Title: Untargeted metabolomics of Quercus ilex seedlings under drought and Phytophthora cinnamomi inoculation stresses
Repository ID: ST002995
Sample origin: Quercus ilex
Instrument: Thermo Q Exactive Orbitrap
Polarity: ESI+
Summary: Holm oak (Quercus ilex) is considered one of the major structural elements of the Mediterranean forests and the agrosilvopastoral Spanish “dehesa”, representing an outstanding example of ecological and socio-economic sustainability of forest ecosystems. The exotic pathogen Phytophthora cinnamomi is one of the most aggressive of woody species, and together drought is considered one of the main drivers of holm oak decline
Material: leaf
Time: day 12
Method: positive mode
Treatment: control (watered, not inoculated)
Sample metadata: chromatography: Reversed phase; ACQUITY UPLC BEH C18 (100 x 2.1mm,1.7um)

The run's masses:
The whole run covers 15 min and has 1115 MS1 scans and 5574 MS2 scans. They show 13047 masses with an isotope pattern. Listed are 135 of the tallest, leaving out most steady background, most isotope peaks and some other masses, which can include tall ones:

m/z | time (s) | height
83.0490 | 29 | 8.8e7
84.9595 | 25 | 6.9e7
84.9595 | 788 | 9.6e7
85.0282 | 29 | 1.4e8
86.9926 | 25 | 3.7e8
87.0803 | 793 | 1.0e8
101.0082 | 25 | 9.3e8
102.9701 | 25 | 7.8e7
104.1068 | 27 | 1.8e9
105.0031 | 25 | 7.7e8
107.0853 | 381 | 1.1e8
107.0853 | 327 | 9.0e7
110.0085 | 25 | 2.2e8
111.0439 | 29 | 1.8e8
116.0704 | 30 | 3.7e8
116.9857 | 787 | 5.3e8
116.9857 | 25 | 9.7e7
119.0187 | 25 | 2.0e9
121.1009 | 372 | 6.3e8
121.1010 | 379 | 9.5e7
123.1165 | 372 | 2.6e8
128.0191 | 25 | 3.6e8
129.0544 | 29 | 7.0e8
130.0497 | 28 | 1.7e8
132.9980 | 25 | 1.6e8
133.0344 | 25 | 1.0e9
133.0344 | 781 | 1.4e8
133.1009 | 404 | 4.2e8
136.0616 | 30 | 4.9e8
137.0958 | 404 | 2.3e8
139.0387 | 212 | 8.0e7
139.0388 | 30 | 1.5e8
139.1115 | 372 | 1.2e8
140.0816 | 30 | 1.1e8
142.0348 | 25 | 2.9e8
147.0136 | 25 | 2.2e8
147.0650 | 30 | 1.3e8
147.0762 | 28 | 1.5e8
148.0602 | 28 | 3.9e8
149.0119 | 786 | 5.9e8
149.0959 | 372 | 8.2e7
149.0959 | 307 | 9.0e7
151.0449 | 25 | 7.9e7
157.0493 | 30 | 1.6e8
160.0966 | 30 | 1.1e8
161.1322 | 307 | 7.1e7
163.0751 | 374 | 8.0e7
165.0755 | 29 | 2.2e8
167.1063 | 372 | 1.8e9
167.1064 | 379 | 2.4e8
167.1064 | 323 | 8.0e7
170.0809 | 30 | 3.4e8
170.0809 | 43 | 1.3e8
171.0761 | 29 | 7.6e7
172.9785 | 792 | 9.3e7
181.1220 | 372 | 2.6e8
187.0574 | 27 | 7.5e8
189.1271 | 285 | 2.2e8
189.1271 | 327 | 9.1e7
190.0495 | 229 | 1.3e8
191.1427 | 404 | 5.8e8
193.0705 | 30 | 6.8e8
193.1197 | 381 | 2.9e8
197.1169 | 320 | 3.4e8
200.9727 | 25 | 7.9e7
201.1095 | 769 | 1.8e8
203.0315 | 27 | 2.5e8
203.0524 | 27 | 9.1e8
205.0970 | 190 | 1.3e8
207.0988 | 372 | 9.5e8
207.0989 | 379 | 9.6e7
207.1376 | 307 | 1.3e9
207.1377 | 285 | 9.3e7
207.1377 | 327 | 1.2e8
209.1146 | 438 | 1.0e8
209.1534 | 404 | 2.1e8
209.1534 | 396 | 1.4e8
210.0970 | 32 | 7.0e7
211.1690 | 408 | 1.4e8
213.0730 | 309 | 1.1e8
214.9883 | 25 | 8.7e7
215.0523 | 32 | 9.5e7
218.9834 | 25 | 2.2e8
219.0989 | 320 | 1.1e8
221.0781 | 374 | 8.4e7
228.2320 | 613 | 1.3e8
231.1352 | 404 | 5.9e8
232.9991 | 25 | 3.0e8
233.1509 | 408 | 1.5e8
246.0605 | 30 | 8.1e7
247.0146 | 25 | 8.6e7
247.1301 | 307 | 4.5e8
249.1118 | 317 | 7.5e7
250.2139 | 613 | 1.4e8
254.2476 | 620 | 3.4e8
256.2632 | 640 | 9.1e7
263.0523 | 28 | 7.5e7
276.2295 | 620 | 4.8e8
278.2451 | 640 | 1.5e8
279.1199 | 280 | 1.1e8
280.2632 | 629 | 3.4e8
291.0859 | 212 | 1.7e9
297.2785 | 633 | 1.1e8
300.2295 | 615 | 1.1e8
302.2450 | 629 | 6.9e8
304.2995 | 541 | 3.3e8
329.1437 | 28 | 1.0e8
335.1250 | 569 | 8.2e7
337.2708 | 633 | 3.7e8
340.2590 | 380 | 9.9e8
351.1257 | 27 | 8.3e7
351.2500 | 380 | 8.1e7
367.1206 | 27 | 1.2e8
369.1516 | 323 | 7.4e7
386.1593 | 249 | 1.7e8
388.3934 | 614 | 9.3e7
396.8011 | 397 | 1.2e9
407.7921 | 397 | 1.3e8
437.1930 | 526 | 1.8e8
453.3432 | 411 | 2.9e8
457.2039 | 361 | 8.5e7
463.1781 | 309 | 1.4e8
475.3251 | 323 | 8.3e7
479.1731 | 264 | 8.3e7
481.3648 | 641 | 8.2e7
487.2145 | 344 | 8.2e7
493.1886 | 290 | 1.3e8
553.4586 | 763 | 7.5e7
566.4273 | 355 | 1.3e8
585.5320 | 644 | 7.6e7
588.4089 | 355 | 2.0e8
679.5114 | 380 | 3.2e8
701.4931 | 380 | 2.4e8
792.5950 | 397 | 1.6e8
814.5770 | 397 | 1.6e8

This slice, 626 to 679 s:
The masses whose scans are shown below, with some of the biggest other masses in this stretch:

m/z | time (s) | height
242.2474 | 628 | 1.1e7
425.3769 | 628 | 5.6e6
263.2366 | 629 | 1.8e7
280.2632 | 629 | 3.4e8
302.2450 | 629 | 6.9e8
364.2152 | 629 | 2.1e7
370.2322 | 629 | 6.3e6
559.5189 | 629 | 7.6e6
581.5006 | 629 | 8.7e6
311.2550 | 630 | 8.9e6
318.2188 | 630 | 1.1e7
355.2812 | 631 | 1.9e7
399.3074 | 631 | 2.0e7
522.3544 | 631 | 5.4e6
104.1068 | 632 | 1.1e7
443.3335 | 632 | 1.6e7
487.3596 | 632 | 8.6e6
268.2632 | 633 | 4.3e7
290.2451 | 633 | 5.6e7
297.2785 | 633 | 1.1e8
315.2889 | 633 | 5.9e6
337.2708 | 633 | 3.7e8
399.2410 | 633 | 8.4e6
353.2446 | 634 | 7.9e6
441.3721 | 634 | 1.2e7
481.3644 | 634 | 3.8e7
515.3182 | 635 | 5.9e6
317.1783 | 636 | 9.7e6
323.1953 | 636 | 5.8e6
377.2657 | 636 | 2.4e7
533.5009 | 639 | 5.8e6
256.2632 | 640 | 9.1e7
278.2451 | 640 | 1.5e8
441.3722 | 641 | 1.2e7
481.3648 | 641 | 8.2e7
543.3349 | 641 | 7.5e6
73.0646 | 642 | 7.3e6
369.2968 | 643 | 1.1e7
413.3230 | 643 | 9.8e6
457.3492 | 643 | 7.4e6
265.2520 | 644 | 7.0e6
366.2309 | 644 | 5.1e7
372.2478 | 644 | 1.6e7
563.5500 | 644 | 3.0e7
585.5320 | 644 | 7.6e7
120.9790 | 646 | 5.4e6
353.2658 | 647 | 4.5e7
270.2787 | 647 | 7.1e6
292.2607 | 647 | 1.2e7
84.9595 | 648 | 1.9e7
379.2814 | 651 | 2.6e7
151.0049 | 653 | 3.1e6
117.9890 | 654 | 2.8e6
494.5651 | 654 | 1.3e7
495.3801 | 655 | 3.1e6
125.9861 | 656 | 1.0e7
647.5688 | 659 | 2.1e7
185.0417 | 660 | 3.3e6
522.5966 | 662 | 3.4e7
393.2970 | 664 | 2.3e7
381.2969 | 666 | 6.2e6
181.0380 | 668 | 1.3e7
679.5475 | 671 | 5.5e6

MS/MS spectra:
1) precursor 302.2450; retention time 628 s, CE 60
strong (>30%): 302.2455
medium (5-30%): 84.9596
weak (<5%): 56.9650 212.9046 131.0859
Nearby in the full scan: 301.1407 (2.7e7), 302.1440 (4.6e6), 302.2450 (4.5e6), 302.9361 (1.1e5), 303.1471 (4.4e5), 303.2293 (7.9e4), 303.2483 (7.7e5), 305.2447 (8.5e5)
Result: Ion formula C18H33NNaO+; adduct and structure open. Another ion of the same compound would help confirm this. The spectrum may be mixed.

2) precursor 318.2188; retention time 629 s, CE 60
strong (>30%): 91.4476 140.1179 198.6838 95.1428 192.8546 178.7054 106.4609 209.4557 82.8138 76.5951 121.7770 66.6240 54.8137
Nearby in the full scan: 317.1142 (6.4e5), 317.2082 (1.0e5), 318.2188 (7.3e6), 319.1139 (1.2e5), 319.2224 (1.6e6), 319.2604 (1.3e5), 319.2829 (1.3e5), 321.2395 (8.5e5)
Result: Appears at about the same time as scan 1, and together they fit one molecule, C18H33NO, as [M+Na]+ there and [M+K]+ here. That would make the ion C18H33KNO+.

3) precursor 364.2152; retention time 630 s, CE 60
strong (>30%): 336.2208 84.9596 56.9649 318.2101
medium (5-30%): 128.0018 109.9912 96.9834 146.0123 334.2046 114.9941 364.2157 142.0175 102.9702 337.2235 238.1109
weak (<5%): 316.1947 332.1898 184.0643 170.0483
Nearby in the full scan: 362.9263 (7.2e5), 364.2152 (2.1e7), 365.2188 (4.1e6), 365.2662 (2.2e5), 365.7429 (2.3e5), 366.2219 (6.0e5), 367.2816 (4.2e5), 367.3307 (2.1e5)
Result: Probably not a sample metabolite as such: calcium adduct ion, CaC16H37N2O2Cl+.

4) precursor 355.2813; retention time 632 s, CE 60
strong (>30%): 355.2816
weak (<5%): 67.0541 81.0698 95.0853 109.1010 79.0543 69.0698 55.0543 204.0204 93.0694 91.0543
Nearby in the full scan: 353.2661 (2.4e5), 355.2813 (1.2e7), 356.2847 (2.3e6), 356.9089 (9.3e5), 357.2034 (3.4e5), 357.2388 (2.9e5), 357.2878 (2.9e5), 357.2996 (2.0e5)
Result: Small ions: 109.1010 C8H13+, 95.0853 C7H11+, 93.0694 C7H9+, 91.0543 C7H7+, 81.0698 C6H9+, 79.0543 C6H7+, 69.0698 C5H9+, 67.0541 C5H7+, 55.0543 C4H7+. No formula scored well. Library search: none.

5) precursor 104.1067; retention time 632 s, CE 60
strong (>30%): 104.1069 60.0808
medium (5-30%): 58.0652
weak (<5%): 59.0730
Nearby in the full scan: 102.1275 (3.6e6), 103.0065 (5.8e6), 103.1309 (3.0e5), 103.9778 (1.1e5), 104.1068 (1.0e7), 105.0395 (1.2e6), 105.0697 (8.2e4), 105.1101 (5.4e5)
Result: [M]+ of C5H14NO; best candidate, uncertain: Choline, C[N+](C)(C)CCO. Likely class: Organonitrogen compounds.
Fragment ions:
  m/z 58.0652 C3H8N+
  m/z 60.0808 C3H10N+
  m/z 104.1069 C5H14NO+ (precursor)
Chance of each structure for C5H14NO [M]+:
  Choline, C[N+](C)(C)CCO, p=59%
  not listed, p=41%

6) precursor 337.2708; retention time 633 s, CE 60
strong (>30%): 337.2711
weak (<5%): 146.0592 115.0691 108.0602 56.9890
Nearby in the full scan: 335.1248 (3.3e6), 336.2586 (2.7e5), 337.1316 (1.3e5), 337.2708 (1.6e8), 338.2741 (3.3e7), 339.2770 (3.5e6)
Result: Ion formula C19H38NaO3+; adduct and structure open. Another ion of the same compound would help confirm this.

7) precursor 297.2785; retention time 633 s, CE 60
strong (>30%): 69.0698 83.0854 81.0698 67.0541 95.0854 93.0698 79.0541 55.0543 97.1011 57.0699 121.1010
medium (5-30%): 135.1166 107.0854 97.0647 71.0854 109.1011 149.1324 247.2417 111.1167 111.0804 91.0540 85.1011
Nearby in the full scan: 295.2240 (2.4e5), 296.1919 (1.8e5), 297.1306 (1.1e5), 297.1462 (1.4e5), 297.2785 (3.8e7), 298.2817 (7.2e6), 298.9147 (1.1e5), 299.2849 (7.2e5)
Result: Tentatively the lipid FA 18:1 methyl ester (C19H36O2, [M+H]+).
Fragment ions:
  m/z 55.0543 C4H7+
  m/z 57.0699 C4H9+
  m/z 67.0541 C5H7+
  m/z 69.0698 C5H9+
  m/z 71.0854 C5H11+
  m/z 79.0541 C6H7+
  m/z 81.0698 C6H9+
  m/z 83.0854 C6H11+
  m/z 85.1011 C6H13+
  m/z 91.0540 C7H7+
  m/z 93.0698 C7H9+
  m/z 95.0854 C7H11+
  m/z 97.0647 C6H9O+
  m/z 97.1011 C7H13+
  m/z 107.0854 C8H11+
  m/z 109.1011 C8H13+
  m/z 111.0804 C7H11O+
  m/z 111.1167 C8H15+
  m/z 121.1010 C9H13+
  m/z 135.1166 C10H15+
  m/z 149.1324 C11H17+
  m/z 247.2417 C18H31+

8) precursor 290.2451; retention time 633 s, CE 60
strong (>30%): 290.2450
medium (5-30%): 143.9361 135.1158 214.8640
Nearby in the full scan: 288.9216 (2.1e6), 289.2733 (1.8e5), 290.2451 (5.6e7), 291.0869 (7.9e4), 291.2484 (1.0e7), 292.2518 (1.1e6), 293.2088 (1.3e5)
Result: Ion formula C17H33NNaO+; adduct and structure open. Another ion of the same compound would help confirm this.

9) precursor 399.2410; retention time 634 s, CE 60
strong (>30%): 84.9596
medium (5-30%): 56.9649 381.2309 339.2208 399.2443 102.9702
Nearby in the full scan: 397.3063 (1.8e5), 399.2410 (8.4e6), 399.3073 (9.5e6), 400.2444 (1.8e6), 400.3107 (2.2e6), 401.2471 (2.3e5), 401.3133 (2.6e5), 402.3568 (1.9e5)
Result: No formula scored well. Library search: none. The spectrum may be mixed.

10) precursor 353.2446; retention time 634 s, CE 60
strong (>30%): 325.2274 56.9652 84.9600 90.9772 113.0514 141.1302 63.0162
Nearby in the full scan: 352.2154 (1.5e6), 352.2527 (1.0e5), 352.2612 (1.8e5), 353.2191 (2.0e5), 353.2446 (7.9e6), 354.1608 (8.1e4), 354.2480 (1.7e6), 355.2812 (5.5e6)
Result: Appears at about the same time as scan 6, and the two masses fit one molecule, C19H38O3, as [M+Na]+ there and [M+K]+ here. So this ion is probably C19H38KO3+.

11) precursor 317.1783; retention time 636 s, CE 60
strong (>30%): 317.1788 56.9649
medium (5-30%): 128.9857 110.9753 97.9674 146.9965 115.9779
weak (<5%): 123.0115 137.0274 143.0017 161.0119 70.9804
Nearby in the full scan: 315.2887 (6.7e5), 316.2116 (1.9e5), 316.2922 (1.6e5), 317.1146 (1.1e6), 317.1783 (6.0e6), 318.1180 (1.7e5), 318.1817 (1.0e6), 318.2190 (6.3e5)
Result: Probably not a sample metabolite as such: calcium adduct ion, CaC18H29O2+.

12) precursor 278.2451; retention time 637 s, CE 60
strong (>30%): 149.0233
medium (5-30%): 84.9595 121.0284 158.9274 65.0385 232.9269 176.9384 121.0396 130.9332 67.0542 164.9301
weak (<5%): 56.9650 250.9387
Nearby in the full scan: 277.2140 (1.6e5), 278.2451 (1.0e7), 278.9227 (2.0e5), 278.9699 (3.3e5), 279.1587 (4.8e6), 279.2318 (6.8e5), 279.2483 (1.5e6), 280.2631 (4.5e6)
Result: Ion formula C16H33NNaO+; adduct and structure open. Another ion of the same compound would help confirm this.

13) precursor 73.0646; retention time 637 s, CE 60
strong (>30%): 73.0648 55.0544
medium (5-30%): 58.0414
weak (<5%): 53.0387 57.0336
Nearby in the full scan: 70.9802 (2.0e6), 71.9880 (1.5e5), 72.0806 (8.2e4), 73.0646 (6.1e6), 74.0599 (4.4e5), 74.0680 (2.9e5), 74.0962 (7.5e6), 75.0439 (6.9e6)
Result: Likely formula C4H8O ([M+H]+, ion C4H9O+). Likely class: Organooxygen compounds.
Fragment ions:
  m/z 55.0544 C4H7+
  m/z 57.0336 C3H5O+
  m/z 73.0648 C4H9O+ (precursor)
Chance of each structure for C4H8O [M+H]+:
  Butanone, CCC(C)=O, p=29%
  2-methylpropanal, CC(C)C=O, p=11%
  not listed, p=60%

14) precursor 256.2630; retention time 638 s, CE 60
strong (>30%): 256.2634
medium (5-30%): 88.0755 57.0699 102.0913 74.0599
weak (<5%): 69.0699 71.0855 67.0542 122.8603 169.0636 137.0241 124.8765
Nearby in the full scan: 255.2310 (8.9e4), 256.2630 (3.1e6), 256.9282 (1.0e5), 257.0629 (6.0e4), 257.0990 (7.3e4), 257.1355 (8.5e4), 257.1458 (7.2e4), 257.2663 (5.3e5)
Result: Appears at about the same time as scan 12, and together they fit one molecule, C16H33NO, as [M+Na]+ there and [M+H]+ here. [M+H]+ of C16H33NO; probably Palmitamide, CCCCCCCCCCCCCCCC(N)=O or a near isomer. Likely class: Fatty Acyls.
Fragment ions:
  m/z 57.0699 C4H9+
  m/z 67.0542 C5H7+
  m/z 69.0699 C5H9+
  m/z 71.0855 C5H11+
  m/z 74.0599 C3H8NO+
  m/z 88.0755 C4H10NO+
  m/z 102.0913 C5H12NO+
  m/z 256.2634 C16H34NO+ (precursor)

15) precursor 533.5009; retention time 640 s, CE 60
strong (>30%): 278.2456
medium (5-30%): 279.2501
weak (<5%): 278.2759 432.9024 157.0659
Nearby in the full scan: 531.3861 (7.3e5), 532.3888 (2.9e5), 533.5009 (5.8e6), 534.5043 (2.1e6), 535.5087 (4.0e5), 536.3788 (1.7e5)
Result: Elutes with scan 14, and the two masses fit one molecule, C16H33NO, as [M+H]+ there and [2M+Na]+ here. [2M+Na]+ of C16H33NO; probably Palmitamide, CCCCCCCCCCCCCCCC(N)=O or a near isomer. Likely class: Fatty Acyls. Another ion of the same compound would help confirm this.
Fragment ions:
  m/z 278.2456 C16H33NNaO+

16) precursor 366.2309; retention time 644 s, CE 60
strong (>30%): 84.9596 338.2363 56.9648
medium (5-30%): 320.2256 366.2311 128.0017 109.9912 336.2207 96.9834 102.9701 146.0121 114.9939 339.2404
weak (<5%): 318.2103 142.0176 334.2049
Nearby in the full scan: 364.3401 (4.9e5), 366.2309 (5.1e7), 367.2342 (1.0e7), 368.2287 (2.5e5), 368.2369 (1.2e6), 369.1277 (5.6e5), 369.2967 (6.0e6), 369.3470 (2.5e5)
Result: Losses from the precursor: CO to 338.2363, CH2O to 336.2207, CH2O2 to 320.2256. No formula scored well. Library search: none.

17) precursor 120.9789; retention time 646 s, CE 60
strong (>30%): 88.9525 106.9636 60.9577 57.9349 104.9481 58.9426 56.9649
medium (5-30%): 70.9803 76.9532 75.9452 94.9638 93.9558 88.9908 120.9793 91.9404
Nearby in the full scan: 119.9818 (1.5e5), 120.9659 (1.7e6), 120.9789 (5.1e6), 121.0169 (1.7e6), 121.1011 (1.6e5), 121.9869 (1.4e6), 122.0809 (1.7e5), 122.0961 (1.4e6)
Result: Likely inorganic or metal-containing ion.

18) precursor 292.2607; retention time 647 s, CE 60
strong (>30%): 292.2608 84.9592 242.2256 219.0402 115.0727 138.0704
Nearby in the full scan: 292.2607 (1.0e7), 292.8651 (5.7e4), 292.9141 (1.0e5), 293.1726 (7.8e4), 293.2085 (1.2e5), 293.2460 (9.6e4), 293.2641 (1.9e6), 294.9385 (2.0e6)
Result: Ion formula C17H35NNaO+; adduct and structure open. Another ion of the same compound would help confirm this. Some main peaks are unassigned, so the spectrum may be mixed.

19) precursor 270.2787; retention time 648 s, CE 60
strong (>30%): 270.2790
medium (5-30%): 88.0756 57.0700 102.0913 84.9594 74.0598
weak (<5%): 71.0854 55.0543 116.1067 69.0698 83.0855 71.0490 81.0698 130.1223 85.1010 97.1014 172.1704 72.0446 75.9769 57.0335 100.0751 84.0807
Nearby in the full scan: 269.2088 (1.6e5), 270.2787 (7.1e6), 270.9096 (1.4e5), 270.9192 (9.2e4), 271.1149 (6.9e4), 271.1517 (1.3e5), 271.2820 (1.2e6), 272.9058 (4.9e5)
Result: [M+H]+ of C17H35NO; a weak lead is Heptadecanamide, CCCCCCCCCCCCCCCCC(N)=O or something close to it. Likely class: Fatty Acyls.
Fragment ions:
  m/z 55.0543 C4H7+
  m/z 57.0335 C3H5O+
  m/z 57.0700 C4H9+
  m/z 69.0698 C5H9+
  m/z 71.0490 C4H7O+
  m/z 71.0854 C5H11+
  m/z 72.0446 C3H6NO+
  m/z 74.0598 C3H8NO+
  m/z 81.0698 C6H9+
  m/z 83.0855 C6H11+
  m/z 84.0807 C5H10N+
  m/z 85.1010 C6H13+
  m/z 88.0756 C4H10NO+
  m/z 97.1014 C7H13+
  m/z 100.0751 C5H10NO+
  m/z 102.0913 C5H12NO+
  m/z 116.1067 C6H14NO+
  m/z 130.1223 C7H16NO+
  m/z 172.1704 C10H22NO+
  m/z 270.2790 C17H36NO+ (precursor)

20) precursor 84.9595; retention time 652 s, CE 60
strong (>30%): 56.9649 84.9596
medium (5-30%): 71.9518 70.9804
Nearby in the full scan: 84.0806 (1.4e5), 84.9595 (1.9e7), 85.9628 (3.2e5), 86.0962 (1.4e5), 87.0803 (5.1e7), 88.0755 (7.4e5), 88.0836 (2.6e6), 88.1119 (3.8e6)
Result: Likely inorganic or metal-containing ion.

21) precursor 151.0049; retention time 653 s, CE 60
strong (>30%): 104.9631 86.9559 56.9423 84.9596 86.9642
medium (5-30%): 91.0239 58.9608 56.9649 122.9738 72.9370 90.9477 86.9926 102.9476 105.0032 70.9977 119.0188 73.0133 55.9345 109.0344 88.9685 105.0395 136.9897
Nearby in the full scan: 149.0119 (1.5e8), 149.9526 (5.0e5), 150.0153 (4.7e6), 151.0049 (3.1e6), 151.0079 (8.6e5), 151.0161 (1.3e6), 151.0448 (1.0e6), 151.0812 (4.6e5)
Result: Likely inorganic or metal-containing ion. The spectrum may be mixed.

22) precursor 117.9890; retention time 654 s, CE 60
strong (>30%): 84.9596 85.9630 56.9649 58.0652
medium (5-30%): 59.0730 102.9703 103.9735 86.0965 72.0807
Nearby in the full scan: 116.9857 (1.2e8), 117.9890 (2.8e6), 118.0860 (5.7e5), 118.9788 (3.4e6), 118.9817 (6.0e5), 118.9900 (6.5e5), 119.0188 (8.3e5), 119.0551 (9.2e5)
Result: Likely inorganic or metal-containing ion.

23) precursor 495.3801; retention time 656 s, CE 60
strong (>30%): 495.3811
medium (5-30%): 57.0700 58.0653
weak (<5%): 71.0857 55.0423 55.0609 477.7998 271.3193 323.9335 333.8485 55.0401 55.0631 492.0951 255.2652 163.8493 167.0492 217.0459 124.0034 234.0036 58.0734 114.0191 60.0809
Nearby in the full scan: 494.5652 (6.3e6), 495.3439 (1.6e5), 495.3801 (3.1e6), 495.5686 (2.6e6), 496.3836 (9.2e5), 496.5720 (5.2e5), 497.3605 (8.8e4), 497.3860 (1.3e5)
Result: Small ions: 71.0857 C5H11+, 60.0809 C3H10N+, 58.0653 C3H8N+, 57.0700 C4H9+. No formula scored well. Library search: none.

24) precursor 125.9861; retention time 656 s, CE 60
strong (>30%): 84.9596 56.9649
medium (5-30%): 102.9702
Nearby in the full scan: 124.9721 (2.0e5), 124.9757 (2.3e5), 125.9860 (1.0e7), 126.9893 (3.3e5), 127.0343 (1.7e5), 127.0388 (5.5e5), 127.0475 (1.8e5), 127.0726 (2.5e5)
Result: Probably not a sample metabolite as such: calcium adduct ion, CaC3H4NO2+.

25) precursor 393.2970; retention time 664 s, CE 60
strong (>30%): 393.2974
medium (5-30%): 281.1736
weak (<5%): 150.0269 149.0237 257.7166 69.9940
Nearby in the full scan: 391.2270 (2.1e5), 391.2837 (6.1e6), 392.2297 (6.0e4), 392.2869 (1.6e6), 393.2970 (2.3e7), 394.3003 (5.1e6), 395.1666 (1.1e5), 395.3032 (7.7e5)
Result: Likely formula C22H42O4 ([M+Na]+, ion C22H42NaO4+).

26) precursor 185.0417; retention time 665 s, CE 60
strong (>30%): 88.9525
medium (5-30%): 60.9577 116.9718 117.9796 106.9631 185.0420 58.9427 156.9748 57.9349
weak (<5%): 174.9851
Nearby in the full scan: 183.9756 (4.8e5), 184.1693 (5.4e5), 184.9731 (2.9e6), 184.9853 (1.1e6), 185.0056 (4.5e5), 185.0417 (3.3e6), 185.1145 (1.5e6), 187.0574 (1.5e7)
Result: Likely inorganic or metal-containing ion. The spectrum may be mixed.

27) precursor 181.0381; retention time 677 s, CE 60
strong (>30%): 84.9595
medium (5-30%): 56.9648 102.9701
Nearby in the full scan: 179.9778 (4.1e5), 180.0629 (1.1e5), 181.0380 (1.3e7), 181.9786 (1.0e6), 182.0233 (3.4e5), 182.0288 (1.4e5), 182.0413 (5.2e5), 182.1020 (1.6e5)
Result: Likely inorganic or metal-containing ion.

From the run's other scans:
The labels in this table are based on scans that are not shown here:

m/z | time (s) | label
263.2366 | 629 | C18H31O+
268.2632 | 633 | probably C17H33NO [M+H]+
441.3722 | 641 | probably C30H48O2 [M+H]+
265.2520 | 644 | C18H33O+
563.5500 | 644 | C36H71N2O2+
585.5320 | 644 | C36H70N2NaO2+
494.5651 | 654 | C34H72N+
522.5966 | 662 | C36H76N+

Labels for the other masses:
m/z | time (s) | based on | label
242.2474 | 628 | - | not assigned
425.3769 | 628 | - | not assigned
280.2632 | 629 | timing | probably [M+H]+ of the molecule that gives 302.2450 (C18H33NO)
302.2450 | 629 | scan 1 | probably C18H33NNaO+ (the spectrum may be mixed), which with 280.2632, 318.2188, 559.5189 and 581.5006 fits [M+Na]+ of C18H33NO
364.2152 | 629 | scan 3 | probably a calcium adduct ion
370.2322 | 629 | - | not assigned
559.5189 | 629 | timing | probably [2M+H]+ of the molecule that gives 302.2450 (C18H33NO)
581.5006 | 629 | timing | probably [2M+Na]+ of the molecule that gives 302.2450 (C18H33NO)
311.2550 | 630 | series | probably a PEG-type polymer or detergent, in a series with steps of C2H4O
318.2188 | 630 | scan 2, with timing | probably [M+K]+ of the molecule that gives 302.2450 (C18H33NO)
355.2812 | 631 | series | probably a PEG-type polymer or detergent, in a series with steps of C2H4O
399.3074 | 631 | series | probably a PEG-type polymer or detergent, in a series with steps of C2H4O
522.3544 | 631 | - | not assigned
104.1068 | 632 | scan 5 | tentatively Choline, C5H14NO [M]+
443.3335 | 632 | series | probably a PEG-type polymer or detergent, in a series with steps of C2H4O
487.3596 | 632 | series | probably a PEG-type polymer or detergent, in a series with steps of C2H4O
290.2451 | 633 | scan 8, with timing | probably [M+Na]+ of the molecule that gives 268.2632 (C17H33NO)
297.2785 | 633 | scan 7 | tentatively FA 18:1 methyl ester, C19H36O2 [M+H]+
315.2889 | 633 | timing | probably [M+H]+ of the molecule that gives 337.2708 (C19H38O3)
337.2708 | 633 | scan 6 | probably C19H38NaO3+, which with 315.2889 and 353.2446 fits [M+Na]+ of C19H38O3
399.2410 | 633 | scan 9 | not assigned
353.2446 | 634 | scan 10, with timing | probably [M+K]+ of the molecule that gives 337.2708 (C19H38O3)
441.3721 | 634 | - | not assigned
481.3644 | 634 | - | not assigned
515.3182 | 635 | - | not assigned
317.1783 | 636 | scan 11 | probably a calcium adduct ion
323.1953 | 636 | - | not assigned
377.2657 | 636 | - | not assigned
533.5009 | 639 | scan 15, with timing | probably [2M+Na]+ of the molecule that gives 256.2632 (likely Palmitamide or an isomer), usually a lab contaminant
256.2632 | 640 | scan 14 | likely Palmitamide or an isomer, C16H33NO [M+H]+, usually a lab contaminant
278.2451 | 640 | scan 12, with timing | probably [M+Na]+ of the molecule that gives 256.2632 (likely Palmitamide or an isomer), usually a lab contaminant
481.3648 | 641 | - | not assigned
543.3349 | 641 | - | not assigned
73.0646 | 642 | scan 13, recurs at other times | probably C4H8O [M+H]+ (perhaps background, or a peak's tail)
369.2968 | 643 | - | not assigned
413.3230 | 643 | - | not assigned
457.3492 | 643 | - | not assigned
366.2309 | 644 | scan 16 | not assigned
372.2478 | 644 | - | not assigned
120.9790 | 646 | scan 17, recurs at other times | probably an inorganic or metal-containing ion (perhaps background, or a peak's tail)
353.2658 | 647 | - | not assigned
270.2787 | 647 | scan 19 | tentatively Heptadecanamide or an isomer, C17H35NO [M+H]+, usually a lab contaminant
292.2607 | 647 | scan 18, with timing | probably [M+Na]+ of the molecule that gives 270.2787 (tentatively Heptadecanamide or an isomer), usually a lab contaminant
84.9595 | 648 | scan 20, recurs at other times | probably an inorganic or metal-containing ion (perhaps background, or a peak's tail)
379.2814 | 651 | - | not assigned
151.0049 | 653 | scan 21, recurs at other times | probably an inorganic or metal-containing ion (perhaps background, or a peak's tail)
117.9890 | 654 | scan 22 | probably an inorganic or metal-containing ion
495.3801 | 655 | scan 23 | not assigned
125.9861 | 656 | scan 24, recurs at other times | probably a calcium adduct ion (perhaps background, or a peak's tail)
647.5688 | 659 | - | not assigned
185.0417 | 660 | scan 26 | probably an inorganic or metal-containing ion
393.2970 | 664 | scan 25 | probably C22H42O4 [M+Na]+
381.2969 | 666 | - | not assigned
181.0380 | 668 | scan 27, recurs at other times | probably an inorganic or metal-containing ion (perhaps background, or a peak's tail)
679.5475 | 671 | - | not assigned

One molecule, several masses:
- At 629 s, 5 masses probably come from one molecule, C18H33NO: 302.2450 [M+Na]+, 280.2632 [M+H]+, 318.2188 [M+K]+, 559.5189 [2M+H]+ and 581.5006 [2M+Na]+.
- At 633 s, 2 masses probably come from one molecule, C17H33NO: 268.2632 [M+H]+ and 290.2451 [M+Na]+.
- At 633 s, 3 masses probably come from one molecule, C19H38O3: 337.2708 [M+Na]+, 315.2889 [M+H]+ and 353.2446 [M+K]+.
- At 640 s, 3 masses probably come from one molecule, likely Palmitamide or an isomer (C16H33NO), usually a lab contaminant: 256.2632 [M+H]+, 278.2451 [M+Na]+ and 533.5009 [2M+Na]+.
- At 647 s, 2 masses probably come from one molecule, tentatively Heptadecanamide or an isomer (C17H35NO), usually a lab contaminant: 270.2787 [M+H]+ and 292.2607 [M+Na]+.